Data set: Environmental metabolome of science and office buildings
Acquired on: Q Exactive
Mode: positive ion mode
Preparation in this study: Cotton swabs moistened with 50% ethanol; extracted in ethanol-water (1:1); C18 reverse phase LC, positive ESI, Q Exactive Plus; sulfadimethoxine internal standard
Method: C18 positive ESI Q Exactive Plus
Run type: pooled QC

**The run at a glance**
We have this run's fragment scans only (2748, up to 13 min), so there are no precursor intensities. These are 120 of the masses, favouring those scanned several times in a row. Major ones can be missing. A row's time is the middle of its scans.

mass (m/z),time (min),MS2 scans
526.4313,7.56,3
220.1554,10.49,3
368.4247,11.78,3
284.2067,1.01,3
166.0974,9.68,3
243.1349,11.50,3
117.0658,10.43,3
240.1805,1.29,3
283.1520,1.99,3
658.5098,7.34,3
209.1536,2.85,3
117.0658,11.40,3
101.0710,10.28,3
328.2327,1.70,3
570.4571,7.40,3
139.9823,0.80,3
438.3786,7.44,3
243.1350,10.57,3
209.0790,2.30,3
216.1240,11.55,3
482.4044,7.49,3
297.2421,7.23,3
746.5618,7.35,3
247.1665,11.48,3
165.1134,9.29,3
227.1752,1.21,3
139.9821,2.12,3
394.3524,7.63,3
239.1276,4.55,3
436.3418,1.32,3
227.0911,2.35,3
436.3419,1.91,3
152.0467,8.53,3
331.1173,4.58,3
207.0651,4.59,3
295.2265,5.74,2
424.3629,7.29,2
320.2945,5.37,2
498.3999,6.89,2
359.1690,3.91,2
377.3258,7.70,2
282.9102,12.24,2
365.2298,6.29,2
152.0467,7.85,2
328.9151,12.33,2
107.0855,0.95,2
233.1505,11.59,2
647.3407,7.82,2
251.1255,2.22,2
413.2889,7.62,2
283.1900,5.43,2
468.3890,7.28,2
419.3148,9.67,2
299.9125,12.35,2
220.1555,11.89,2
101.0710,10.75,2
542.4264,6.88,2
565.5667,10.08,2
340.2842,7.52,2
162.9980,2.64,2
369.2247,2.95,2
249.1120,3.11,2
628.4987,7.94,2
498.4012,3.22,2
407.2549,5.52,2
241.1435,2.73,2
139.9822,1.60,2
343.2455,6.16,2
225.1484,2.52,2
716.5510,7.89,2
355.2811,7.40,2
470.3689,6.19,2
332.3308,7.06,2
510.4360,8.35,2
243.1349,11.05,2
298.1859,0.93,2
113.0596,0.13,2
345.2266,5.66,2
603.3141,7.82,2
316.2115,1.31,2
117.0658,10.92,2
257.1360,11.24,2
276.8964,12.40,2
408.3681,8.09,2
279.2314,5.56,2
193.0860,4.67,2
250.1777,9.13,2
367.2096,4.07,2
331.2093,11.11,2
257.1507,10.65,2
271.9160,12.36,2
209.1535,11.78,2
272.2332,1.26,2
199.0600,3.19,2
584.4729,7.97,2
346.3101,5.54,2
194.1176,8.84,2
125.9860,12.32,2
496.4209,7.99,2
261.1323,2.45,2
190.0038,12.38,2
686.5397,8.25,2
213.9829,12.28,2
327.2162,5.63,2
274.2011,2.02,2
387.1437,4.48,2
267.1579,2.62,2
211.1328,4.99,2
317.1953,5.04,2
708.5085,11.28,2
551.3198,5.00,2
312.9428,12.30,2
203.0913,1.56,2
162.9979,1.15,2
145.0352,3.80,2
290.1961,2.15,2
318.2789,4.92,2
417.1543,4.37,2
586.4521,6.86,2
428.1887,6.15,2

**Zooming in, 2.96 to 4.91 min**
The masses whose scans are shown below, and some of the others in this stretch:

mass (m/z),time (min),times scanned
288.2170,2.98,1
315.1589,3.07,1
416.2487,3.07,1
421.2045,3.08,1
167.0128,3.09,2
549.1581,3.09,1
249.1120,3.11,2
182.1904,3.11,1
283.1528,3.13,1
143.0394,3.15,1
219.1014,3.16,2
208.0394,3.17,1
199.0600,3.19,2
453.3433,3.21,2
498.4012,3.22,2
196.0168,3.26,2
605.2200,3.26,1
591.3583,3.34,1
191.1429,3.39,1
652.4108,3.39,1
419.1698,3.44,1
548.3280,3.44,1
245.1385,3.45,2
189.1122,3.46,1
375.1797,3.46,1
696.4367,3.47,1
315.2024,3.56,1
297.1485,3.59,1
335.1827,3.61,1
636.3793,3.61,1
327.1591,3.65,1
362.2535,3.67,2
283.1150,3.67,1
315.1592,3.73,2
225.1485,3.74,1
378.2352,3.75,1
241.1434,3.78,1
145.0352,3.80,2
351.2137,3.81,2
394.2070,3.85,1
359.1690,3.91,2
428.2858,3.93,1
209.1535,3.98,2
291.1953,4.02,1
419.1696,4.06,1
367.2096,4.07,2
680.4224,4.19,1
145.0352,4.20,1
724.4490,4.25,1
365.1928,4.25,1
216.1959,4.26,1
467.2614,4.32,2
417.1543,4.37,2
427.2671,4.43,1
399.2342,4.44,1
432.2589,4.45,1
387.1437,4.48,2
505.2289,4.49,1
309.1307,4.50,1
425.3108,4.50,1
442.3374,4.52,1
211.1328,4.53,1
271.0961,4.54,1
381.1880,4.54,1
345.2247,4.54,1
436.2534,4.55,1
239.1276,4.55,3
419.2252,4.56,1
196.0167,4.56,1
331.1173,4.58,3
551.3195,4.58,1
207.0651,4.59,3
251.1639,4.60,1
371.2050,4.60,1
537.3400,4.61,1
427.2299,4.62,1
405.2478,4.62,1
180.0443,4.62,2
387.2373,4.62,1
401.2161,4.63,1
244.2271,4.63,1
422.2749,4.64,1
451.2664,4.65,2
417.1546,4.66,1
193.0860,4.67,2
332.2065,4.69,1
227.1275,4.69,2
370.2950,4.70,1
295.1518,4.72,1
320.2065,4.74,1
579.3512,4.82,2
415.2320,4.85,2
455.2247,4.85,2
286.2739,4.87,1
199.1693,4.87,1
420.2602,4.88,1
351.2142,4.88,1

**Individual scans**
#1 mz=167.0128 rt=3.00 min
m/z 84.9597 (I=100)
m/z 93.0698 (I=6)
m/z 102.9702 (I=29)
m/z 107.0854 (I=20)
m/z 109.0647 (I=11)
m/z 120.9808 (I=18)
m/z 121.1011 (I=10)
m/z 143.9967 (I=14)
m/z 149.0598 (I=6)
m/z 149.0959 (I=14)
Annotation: Reads as calcium adduct ion (CaC5H7N2O2+). Confidence 0.54.

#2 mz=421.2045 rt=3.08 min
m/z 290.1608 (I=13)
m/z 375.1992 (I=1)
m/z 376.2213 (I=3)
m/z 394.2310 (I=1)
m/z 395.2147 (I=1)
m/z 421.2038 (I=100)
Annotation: Tentative composition C17H34NaO10+. This ion alone may not settle the call.

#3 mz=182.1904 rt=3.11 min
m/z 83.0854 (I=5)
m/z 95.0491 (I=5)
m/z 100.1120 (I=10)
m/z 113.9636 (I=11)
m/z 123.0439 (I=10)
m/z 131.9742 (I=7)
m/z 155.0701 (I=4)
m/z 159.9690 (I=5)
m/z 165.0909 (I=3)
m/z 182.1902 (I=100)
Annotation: Tentative composition C12H24N+.

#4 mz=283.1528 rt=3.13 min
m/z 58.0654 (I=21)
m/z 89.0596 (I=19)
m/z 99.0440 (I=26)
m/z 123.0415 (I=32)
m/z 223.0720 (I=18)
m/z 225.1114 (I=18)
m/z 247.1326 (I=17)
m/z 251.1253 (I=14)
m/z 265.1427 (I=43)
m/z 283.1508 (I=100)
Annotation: Neutral losses: H2O to 265.1427, 2 H2O to 247.1326. By mass alone: 99.0440 C5H7O2+, 89.0596 C4H9O2+, 58.0654 C3H8N+. Possible markers: 89.0596 (polyethylene glycol unit). No formula scored well. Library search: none.

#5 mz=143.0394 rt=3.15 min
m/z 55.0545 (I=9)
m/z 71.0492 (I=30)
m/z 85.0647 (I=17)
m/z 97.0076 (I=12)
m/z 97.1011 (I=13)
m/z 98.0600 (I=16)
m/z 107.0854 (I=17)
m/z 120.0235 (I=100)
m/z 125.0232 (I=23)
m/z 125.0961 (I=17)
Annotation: By mass alone: 98.0600 C5H8NO+, 71.0492 C4H7O+. No formula scored well. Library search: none.

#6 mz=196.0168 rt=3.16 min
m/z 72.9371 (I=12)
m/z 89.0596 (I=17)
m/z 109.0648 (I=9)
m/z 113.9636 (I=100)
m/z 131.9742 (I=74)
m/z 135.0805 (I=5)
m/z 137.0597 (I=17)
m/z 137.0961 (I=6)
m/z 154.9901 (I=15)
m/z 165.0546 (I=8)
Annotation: Reads as iron adduct ion (FeC6H10N3O+). Confidence 0.73.

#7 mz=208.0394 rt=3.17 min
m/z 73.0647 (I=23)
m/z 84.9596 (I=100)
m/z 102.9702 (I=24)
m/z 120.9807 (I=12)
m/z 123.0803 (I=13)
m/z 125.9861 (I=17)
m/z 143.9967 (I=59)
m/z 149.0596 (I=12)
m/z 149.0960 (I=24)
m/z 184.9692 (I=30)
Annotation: Reads as calcium adduct ion (CaC7H10N3O2+). Confidence 0.66.

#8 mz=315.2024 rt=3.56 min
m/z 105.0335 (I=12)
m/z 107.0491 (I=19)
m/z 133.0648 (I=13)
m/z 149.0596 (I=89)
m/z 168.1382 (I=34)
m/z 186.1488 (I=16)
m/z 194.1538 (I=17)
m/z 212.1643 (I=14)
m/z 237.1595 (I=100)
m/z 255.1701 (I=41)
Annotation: Level 4: C14H26N4O4 | [M+H]+.
Fragment ions: 105.0335 = C7H5O+; 107.0491 = C7H7O+; 133.0648 = C9H9O+; 149.0596 = C9H9O2+; 168.1382 = C10H18NO+; 186.1488 = C10H20NO2+; 194.1538 = C12H20NO+; 212.1643 = C12H22NO2+; 237.1595 = C13H21N2O2+; 255.1701 = C13H23N2O3+

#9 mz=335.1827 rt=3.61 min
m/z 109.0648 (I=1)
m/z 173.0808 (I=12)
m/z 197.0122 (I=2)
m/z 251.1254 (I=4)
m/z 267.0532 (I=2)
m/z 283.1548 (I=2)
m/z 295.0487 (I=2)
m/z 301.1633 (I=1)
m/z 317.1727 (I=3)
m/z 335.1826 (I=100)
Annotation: Likely formula C17H28O5 ([M+Na]+, ion C17H28NaO5+). Confidence 0.92.
Fragment ions: 109.0648 = C7H9O+; 173.0808 = C8H13O4+; 251.1254 = C12H20NaO4+; 283.1548 = C15H23O5+; 317.1727 = C17H26NaO4+; 335.1826 = C17H28NaO5+ precursor

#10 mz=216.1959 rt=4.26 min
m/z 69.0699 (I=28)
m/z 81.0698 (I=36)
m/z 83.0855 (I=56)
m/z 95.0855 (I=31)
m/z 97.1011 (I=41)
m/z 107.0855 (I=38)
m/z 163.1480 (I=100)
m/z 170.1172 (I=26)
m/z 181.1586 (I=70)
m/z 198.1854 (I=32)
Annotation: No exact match. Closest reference: 12-Hydroxy lauric acid, O=C(O)CCCCCCCCCCCO ([M+H]+ 217.1798), shifted by -0.9840 (+HN -O). Ion C12H26NO2+, neutral C12H25NO2. Reads as O replaced by NH (such as acid to amide). The formula is firmer than the structure.
Fragment ions: 69.0699 = C5H9+; 81.0698 = C6H9+; 83.0855 = C6H11+; 95.0855 = C7H11+; 97.1011 = C7H13+; 107.0855 = C8H11+; 163.1480 = C12H19+; 181.1586 = C12H21O+; 198.1854 = C12H24NO+

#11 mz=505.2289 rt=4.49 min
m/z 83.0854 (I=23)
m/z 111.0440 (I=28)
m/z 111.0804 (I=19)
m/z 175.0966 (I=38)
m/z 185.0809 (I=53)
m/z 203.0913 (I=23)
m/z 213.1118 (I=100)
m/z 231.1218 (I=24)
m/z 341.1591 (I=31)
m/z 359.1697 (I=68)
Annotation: Tentative composition C23H37O12+.
Fragment ions: 83.0854 = C6H11+; 111.0440 = C6H7O2+; 111.0804 = C7H11O+; 175.0966 = C8H15O4+; 185.0809 = C9H13O4+; 203.0913 = C9H15O5+; 213.1118 = C11H17O4+; 231.1218 = C11H19O5+; 341.1591 = C17H25O7+; 359.1697 = C17H27O8+

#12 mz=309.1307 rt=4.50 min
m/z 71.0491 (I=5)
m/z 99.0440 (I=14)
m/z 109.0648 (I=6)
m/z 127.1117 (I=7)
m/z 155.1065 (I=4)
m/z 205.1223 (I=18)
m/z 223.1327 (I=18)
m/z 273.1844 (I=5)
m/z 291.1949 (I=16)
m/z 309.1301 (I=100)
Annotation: Tentative composition C14H22NaO6+. This ion alone may not settle the call. Confidence 0.85.
Fragment ions: 71.0491 = C4H7O+; 99.0440 = C5H7O2+; 109.0648 = C7H9O+; 127.1117 = C8H15O+; 155.1065 = C9H15O2+; 205.1223 = C13H17O2+; 223.1327 = C13H19O3+; 309.1301 = C14H22NaO6+ precursor

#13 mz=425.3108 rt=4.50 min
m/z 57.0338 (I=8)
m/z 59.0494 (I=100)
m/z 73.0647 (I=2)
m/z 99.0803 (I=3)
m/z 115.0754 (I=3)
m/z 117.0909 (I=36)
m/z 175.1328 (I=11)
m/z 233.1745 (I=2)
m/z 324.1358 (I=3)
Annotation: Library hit: PPG (7); C21H44O8; [M+H]+; CC(O)COC(C)COC(C)COC(C)COC(C)COC(C)COC(C)CO.
Fragment ions: 57.0338 = C3H5O+; 59.0494 = C3H7O+; 99.0803 = C6H11O+; 115.0754 = C6H11O2+; 117.0909 = C6H13O2+; 175.1328 = C9H19O3+; 233.1745 = C12H25O4+

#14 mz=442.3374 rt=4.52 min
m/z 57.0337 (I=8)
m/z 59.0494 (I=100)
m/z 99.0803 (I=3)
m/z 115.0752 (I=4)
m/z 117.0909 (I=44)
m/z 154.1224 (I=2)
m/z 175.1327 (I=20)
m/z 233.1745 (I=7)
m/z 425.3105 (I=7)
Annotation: Comes out with scan 13, and the two masses fit one molecule, C21H44O8, as [M+H]+ there and [M+NH4]+ here. [M+NH4]+ of C21H44O8, probably PPG (7), CC(O)COC(C)COC(C)COC(C)COC(C)COC(C)COC(C)CO. Confidence 0.85.
Possible structures for C21H44O8 [M+NH4]+ (probability): PPG (7), CC(O)COC(C)COC(C)COC(C)COC(C)COC(C)COC(C)CO, p=0.85; CC(O)COCC(C)OCC(C)OCC(C)OCC(C)OCC(C)OCC(C)O, p=0.03; other, p=0.12
Fragment ions: 57.0337 = C3H5O+; 59.0494 = C3H7O+; 115.0752 = C6H11O2+; 117.0909 = C6H13O2+; 175.1327 = C9H19O3+; 233.1745 = C12H25O4+; 425.3105 = C21H45O8+

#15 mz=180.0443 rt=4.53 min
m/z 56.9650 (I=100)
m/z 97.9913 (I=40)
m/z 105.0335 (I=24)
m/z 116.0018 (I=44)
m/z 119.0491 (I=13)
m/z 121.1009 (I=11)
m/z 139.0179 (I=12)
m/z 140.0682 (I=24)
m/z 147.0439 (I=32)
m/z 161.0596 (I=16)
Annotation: Reads as calcium adduct ion (CaC6H10N3O+). A better scan would help confirm this. Confidence 0.92.

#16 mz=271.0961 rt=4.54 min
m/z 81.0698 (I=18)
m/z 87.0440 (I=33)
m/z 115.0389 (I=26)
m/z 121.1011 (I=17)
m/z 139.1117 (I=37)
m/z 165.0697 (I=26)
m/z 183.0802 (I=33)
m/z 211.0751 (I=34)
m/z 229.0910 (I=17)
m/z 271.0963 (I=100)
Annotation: Ion formula C16H15O4+; adduct and structure open. Confidence 0.99.
Fragment ions: 81.0698 = C6H9+; 87.0440 = C4H7O2+; 115.0389 = C5H7O3+; 165.0697 = C13H9+; 183.0802 = C13H11O+; 211.0751 = C14H11O2+; 271.0963 = C16H15O4+ precursor

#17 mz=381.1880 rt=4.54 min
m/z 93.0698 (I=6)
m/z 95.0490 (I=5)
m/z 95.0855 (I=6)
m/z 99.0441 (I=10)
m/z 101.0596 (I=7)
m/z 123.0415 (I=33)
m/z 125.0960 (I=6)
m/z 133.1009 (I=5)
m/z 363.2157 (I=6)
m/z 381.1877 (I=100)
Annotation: Tentative composition C18H30NaO7+. This ion alone may not settle the call. Confidence 0.75.
Fragment ions: 93.0698 = C7H9+; 95.0490 = C6H7O+; 95.0855 = C7H11+; 99.0441 = C5H7O2+; 101.0596 = C5H9O2+; 123.0415 = C5H8NaO2+; 125.0960 = C8H13O+; 133.1009 = C10H13+; 381.1877 = C18H30NaO7+ precursor

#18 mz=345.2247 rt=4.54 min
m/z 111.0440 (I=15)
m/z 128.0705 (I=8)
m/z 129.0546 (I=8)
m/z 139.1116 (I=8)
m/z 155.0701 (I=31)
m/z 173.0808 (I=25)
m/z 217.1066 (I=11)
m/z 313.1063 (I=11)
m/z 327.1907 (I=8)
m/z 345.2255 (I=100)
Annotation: Likely formula C16H34O6 ([M+Na]+, ion C16H34NaO6+). This ion alone may not settle the call. Confidence 0.75.
Fragment ions: 111.0440 = C6H7O2+; 129.0546 = C6H9O3+; 139.1116 = C9H15O+; 155.0701 = C8H11O3+; 173.0808 = C8H13O4+; 345.2255 = C16H34NaO6+ precursor

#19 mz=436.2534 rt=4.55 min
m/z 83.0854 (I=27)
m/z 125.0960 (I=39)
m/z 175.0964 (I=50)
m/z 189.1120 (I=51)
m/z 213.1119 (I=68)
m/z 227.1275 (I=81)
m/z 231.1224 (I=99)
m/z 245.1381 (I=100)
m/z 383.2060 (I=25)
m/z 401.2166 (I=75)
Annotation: Tentative composition C20H38NO9+.
Fragment ions: 83.0854 = C6H11+; 125.0960 = C8H13O+; 175.0964 = C8H15O4+; 189.1120 = C9H17O4+; 213.1119 = C11H17O4+; 227.1275 = C12H19O4+; 231.1224 = C11H19O5+; 245.1381 = C12H21O5+; 383.2060 = C20H31O7+; 401.2166 = C20H33O8+

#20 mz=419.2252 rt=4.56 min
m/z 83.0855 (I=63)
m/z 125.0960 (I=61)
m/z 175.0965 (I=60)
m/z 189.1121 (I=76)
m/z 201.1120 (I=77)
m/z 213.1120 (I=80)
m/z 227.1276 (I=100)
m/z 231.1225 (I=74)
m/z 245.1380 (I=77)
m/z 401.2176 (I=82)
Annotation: Reads as magnesium adduct ion (MgC17H36N4O4Cl+). Confidence 0.58.

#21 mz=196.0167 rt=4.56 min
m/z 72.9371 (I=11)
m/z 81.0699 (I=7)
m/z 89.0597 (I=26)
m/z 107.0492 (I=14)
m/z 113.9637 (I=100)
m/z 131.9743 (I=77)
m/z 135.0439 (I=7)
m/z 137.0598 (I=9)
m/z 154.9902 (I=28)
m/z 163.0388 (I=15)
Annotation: Reads as iron adduct ion (FeC6H10N3O+). Confidence 0.73.

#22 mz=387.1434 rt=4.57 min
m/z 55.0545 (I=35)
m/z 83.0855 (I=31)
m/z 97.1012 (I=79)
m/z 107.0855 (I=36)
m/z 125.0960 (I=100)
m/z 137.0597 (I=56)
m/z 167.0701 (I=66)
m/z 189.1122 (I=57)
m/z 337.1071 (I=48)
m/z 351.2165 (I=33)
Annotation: Ion formula C21H23O7+; adduct and structure open. A better scan would help confirm this. Confidence 0.96.
Fragment ions: 55.0545 = C4H7+; 83.0855 = C6H11+; 97.1012 = C7H13+; 107.0855 = C8H11+; 125.0960 = C8H13O+; 137.0597 = C8H9O2+; 167.0701 = C9H11O3+; 189.1122 = C9H17O4+; 337.1071 = C20H17O5+

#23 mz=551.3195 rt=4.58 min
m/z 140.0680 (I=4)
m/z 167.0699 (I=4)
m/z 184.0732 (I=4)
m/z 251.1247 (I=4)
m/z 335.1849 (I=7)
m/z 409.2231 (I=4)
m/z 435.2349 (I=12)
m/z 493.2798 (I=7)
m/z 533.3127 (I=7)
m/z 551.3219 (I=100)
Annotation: No formula scored well. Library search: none.

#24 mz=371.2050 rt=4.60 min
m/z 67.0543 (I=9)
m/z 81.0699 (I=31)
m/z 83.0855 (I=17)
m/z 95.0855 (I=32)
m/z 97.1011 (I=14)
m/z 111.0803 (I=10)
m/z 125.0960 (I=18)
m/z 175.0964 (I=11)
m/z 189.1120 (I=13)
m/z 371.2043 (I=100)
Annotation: By mass alone: 125.0960 C8H13O+, 111.0803 C7H11O+, 97.1011 C7H13+, 95.0855 C7H11+, 83.0855 C6H11+, 81.0699 C6H9+, 67.0543 C5H7+. Formula candidates: C19H31O7+ 0.42. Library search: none. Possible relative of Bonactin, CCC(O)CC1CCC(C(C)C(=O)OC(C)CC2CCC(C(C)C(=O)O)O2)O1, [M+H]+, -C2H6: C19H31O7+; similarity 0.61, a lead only.

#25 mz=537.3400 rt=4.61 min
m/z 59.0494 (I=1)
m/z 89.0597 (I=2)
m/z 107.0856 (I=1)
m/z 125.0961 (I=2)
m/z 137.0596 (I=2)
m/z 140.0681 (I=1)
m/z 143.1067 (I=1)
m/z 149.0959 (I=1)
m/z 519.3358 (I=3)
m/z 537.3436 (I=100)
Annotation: By mass alone: 149.0959 C10H13O+, 143.1067 C8H15O2+, 137.0596 C8H9O2+, 125.0961 C8H13O+, 107.0856 C8H11+, 89.0597 C4H9O2+, 59.0494 C3H7O+. Possible markers: 89.0597 (polyethylene glycol unit). No formula scored well. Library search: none.

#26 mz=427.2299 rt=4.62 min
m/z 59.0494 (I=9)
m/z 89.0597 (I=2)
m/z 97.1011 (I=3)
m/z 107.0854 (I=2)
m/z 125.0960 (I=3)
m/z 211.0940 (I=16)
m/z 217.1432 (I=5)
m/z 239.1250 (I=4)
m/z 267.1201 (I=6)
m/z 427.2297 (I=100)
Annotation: Tentative composition C20H36NaO8+.
Fragment ions: 59.0494 = C3H7O+; 89.0597 = C4H9O2+; 97.1011 = C7H13+; 107.0854 = C8H11+; 125.0960 = C8H13O+; 211.0940 = C9H16NaO4+; 217.1432 = C11H21O4+; 239.1250 = C11H20NaO4+; 267.1201 = C12H20NaO5+; 427.2297 = C20H36NaO8+ precursor

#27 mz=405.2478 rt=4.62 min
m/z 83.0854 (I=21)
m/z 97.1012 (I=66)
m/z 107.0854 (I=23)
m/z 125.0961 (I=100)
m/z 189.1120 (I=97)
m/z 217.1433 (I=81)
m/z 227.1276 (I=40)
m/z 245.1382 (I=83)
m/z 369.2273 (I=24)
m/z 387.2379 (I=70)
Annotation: Tentative composition C20H37O8+.
Fragment ions: 83.0854 = C6H11+; 97.1012 = C7H13+; 107.0854 = C8H11+; 125.0961 = C8H13O+; 189.1120 = C9H17O4+; 217.1433 = C11H21O4+; 227.1276 = C12H19O4+; 245.1382 = C12H21O5+; 369.2273 = C20H33O6+; 387.2379 = C20H35O7+

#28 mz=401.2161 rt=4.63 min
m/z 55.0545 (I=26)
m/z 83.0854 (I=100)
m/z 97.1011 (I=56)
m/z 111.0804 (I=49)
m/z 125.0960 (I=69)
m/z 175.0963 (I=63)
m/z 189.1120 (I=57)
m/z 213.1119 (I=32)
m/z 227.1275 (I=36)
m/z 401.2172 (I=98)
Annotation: Tentative composition C20H33O8+. Confidence 0.70.
Fragment ions: 55.0545 = C4H7+; 83.0854 = C6H11+; 97.1011 = C7H13+; 111.0804 = C7H11O+; 125.0960 = C8H13O+; 175.0963 = C8H15O4+; 189.1120 = C9H17O4+; 213.1119 = C11H17O4+; 227.1275 = C12H19O4+; 401.2172 = C20H33O8+ precursor

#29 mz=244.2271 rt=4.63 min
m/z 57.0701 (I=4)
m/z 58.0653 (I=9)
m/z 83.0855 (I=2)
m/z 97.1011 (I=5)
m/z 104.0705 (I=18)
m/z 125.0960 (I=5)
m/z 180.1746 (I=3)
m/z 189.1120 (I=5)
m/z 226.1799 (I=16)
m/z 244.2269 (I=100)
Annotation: Likely formula C14H29NO2 ([M+H]+, ion C14H30NO2+). Confidence 0.77.
Fragment ions: 57.0701 = C4H9+; 58.0653 = C3H8N+; 83.0855 = C6H11+; 97.1011 = C7H13+; 104.0705 = C4H10NO2+; 125.0960 = C8H13O+; 180.1746 = C12H22N+; 244.2269 = C14H30NO2+ precursor

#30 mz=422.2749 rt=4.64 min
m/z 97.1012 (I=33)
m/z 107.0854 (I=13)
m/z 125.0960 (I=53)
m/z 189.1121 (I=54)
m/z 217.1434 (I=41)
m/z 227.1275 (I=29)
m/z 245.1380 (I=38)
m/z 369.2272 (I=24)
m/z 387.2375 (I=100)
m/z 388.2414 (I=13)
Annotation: Tentative composition C20H40NO8+.
Fragment ions: 97.1012 = C7H13+; 107.0854 = C8H11+; 125.0960 = C8H13O+; 189.1121 = C9H17O4+; 217.1434 = C11H21O4+; 227.1275 = C12H19O4+; 245.1380 = C12H21O5+; 369.2272 = C20H33O6+; 387.2375 = C20H35O7+

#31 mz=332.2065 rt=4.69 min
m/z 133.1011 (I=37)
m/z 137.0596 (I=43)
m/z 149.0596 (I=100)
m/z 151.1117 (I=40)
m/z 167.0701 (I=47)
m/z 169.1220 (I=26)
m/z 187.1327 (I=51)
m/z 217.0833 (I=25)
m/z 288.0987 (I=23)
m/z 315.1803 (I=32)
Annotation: Likely formula C16H26O6 ([M+NH4]+, ion C16H30NO6+). Confidence 0.98.
Fragment ions: 133.1011 = C10H13+; 137.0596 = C8H9O2+; 149.0596 = C9H9O2+; 151.1117 = C10H15O+; 167.0701 = C9H11O3+; 169.1220 = C10H17O2+; 187.1327 = C10H19O3+; 315.1803 = C16H27O6+

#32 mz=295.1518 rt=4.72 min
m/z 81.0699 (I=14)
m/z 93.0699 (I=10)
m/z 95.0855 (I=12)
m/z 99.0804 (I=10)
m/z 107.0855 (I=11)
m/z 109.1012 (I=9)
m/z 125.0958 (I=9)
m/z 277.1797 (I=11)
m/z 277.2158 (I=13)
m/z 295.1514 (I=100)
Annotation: Ion formula C14H24NaO5+; adduct and structure open. This ion alone may not settle the call. Confidence 0.92.
Fragment ions: 81.0699 = C6H9+; 93.0699 = C7H9+; 95.0855 = C7H11+; 99.0804 = C6H11O+; 107.0855 = C8H11+; 109.1012 = C8H13+; 125.0958 = C8H13O+; 295.1514 = C14H24NaO5+ precursor

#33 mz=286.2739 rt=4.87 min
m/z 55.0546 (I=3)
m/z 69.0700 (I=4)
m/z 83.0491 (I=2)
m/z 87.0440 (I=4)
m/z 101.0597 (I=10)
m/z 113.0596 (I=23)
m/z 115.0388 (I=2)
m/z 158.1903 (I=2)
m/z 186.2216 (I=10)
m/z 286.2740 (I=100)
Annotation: Likely formula C17H36NO2 ([M]+, ion C17H36NO2+). Confidence 0.78.
Possible structures for C17H36NO2 [M]+ (probability): CCCCCCCCCC[N+](C)(C)CCCCC(=O)O (in silico), p=0.18; other, p=0.82
Fragment ions: 55.0546 = C4H7+; 69.0700 = C5H9+; 83.0491 = C5H7O+; 87.0440 = C4H7O2+; 101.0597 = C5H9O2+; 113.0596 = C6H9O2+; 158.1903 = C10H24N+; 186.2216 = C12H28N+; 286.2740 = C17H36NO2+ precursor

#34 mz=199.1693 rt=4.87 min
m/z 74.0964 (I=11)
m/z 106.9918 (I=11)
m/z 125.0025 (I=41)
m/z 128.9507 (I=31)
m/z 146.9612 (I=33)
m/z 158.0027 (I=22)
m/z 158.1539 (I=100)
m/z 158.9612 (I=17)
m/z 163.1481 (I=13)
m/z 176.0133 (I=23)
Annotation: Tentative composition C12H23O2+. A better scan would help confirm this. Some main peaks are unassigned, so the spectrum may be mixed.

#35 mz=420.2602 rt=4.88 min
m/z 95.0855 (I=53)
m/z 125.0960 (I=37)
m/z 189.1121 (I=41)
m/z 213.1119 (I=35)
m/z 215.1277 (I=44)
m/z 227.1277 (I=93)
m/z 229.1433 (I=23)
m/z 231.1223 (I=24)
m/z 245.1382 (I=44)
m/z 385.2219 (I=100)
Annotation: Tentative composition C20H38NO8+.
Fragment ions: 95.0855 = C7H11+; 125.0960 = C8H13O+; 189.1121 = C9H17O4+; 213.1119 = C11H17O4+; 215.1277 = C11H19O4+; 227.1277 = C12H19O4+; 229.1433 = C12H21O4+; 231.1223 = C11H19O5+; 245.1382 = C12H21O5+; 385.2219 = C20H33O7+

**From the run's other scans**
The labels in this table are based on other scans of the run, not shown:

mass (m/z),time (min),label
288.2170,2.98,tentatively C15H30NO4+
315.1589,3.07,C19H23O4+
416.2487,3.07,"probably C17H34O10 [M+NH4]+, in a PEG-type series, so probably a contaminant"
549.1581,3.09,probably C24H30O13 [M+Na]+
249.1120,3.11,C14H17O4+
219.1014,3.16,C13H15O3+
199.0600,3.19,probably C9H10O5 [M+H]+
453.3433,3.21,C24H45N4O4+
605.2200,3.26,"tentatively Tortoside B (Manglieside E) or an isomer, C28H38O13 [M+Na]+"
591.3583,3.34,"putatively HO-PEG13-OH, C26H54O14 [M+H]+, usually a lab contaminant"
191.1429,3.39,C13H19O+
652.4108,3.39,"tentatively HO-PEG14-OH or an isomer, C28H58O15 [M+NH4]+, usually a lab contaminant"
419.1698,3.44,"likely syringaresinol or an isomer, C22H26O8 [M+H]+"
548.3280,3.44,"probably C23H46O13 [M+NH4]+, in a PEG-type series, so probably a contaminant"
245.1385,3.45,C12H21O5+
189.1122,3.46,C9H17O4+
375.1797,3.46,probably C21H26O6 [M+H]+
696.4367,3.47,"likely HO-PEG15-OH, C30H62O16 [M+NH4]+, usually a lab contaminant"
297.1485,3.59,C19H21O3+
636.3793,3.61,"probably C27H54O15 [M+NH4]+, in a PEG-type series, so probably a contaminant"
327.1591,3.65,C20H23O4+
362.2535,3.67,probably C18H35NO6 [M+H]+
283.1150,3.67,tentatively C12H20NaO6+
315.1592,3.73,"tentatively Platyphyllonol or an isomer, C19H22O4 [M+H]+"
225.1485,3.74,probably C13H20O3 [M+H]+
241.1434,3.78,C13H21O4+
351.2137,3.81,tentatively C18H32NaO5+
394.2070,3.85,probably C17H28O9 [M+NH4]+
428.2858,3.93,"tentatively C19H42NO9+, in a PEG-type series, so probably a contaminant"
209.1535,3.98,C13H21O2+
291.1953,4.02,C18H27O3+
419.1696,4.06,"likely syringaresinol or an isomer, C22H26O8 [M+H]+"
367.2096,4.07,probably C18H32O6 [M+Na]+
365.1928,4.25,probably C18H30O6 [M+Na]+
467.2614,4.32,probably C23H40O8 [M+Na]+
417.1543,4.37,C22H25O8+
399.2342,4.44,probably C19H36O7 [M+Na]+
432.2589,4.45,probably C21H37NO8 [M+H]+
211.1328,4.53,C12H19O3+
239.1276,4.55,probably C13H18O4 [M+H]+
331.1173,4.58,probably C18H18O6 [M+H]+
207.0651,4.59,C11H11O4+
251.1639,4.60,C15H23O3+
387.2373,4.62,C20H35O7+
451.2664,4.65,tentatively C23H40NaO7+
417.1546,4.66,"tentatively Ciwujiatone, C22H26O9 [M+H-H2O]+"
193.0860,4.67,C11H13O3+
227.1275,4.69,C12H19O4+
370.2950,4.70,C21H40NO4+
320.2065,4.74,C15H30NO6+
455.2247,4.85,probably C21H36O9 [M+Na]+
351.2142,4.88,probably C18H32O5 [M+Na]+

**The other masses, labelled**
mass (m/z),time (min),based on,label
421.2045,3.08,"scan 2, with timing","probably [M+Na]+ of the molecule that gives 416.2487 (C17H34O10), in a PEG-type series, so probably a contaminant"
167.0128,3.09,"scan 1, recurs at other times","probably a calcium adduct ion (perhaps background, or a peak's tail)"
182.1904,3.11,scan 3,tentatively C12H24N+
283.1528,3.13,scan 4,unassigned
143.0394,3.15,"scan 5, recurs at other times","unassigned (perhaps background, or a peak's tail)"
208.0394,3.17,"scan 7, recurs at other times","probably a calcium adduct ion (perhaps background, or a peak's tail)"
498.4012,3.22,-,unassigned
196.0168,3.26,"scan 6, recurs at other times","probably an iron adduct ion (perhaps background, or a peak's tail)"
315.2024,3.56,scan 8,probably C14H26N4O4 [M+H]+
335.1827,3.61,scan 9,probably C17H28O5 [M+Na]+
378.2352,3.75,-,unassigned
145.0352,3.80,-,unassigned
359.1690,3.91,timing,probably [M+H-H2O]+ of the molecule that gives 394.2070 (C17H28O9)
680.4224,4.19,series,"probably a PEG-type polymer or detergent, one of a series with steps of C2H4O"
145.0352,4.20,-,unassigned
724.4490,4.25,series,"probably a PEG-type polymer or detergent, one of a series with steps of C2H4O"
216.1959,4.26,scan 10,probably C12H25NO2 [M+H]+
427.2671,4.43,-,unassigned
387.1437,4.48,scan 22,probably C21H23O7+
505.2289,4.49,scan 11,tentatively C23H37O12+
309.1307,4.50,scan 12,tentatively C14H22NaO6+
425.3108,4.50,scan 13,"putatively PPG (7), C21H44O8 [M+H]+, usually a lab contaminant"
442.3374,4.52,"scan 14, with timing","probably [M+NH4]+ of the molecule that gives 425.3108 (putatively PPG (7)), usually a lab contaminant"
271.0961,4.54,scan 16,C16H15O4+
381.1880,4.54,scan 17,tentatively C18H30NaO7+
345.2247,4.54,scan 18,probably C16H34O6 [M+Na]+
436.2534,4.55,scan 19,tentatively C20H38NO9+
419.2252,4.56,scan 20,probably a magnesium adduct ion
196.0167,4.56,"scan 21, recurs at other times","probably an iron adduct ion (perhaps background, or a peak's tail)"
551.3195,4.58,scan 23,unassigned
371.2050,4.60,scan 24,unassigned
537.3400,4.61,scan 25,unassigned
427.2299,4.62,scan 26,tentatively C20H36NaO8+
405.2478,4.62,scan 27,tentatively C20H37O8+
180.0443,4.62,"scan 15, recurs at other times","probably a calcium adduct ion (perhaps background, or a peak's tail)"
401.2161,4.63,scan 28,tentatively C20H33O8+
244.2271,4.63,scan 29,probably C14H29NO2 [M+H]+
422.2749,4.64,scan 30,tentatively C20H40NO8+
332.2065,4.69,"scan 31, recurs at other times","probably C16H26O6 [M+NH4]+ (perhaps background, or a peak's tail)"
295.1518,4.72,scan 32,probably C14H24NaO5+
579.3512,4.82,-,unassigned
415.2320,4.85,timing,probably [M+H-H2O]+ of the molecule that gives 455.2247 (C21H36O9)
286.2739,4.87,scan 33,probably C17H36NO2 [M]+
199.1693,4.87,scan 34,tentatively C12H23O2+ (the spectrum may be mixed)
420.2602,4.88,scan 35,tentatively C20H38NO8+

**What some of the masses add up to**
- At 3.07 min, 2 masses probably come from one molecule, C17H34O10, in a PEG-type series, so probably a contaminant: 416.2487 [M+NH4]+ and 421.2045 [M+Na]+.
- At 3.85 min, 2 masses probably come from one molecule, C17H28O9: 394.2070 [M+NH4]+ and 359.1690 [M+H-H2O]+.
- At 4.50 min, 2 masses probably come from one molecule, putatively PPG (7) (C21H44O8), usually a lab contaminant: 425.3108 [M+H]+ and 442.3374 [M+NH4]+.
- At 4.85 min, 2 masses probably come from one molecule, C21H36O9: 455.2247 [M+Na]+ and 415.2320 [M+H-H2O]+.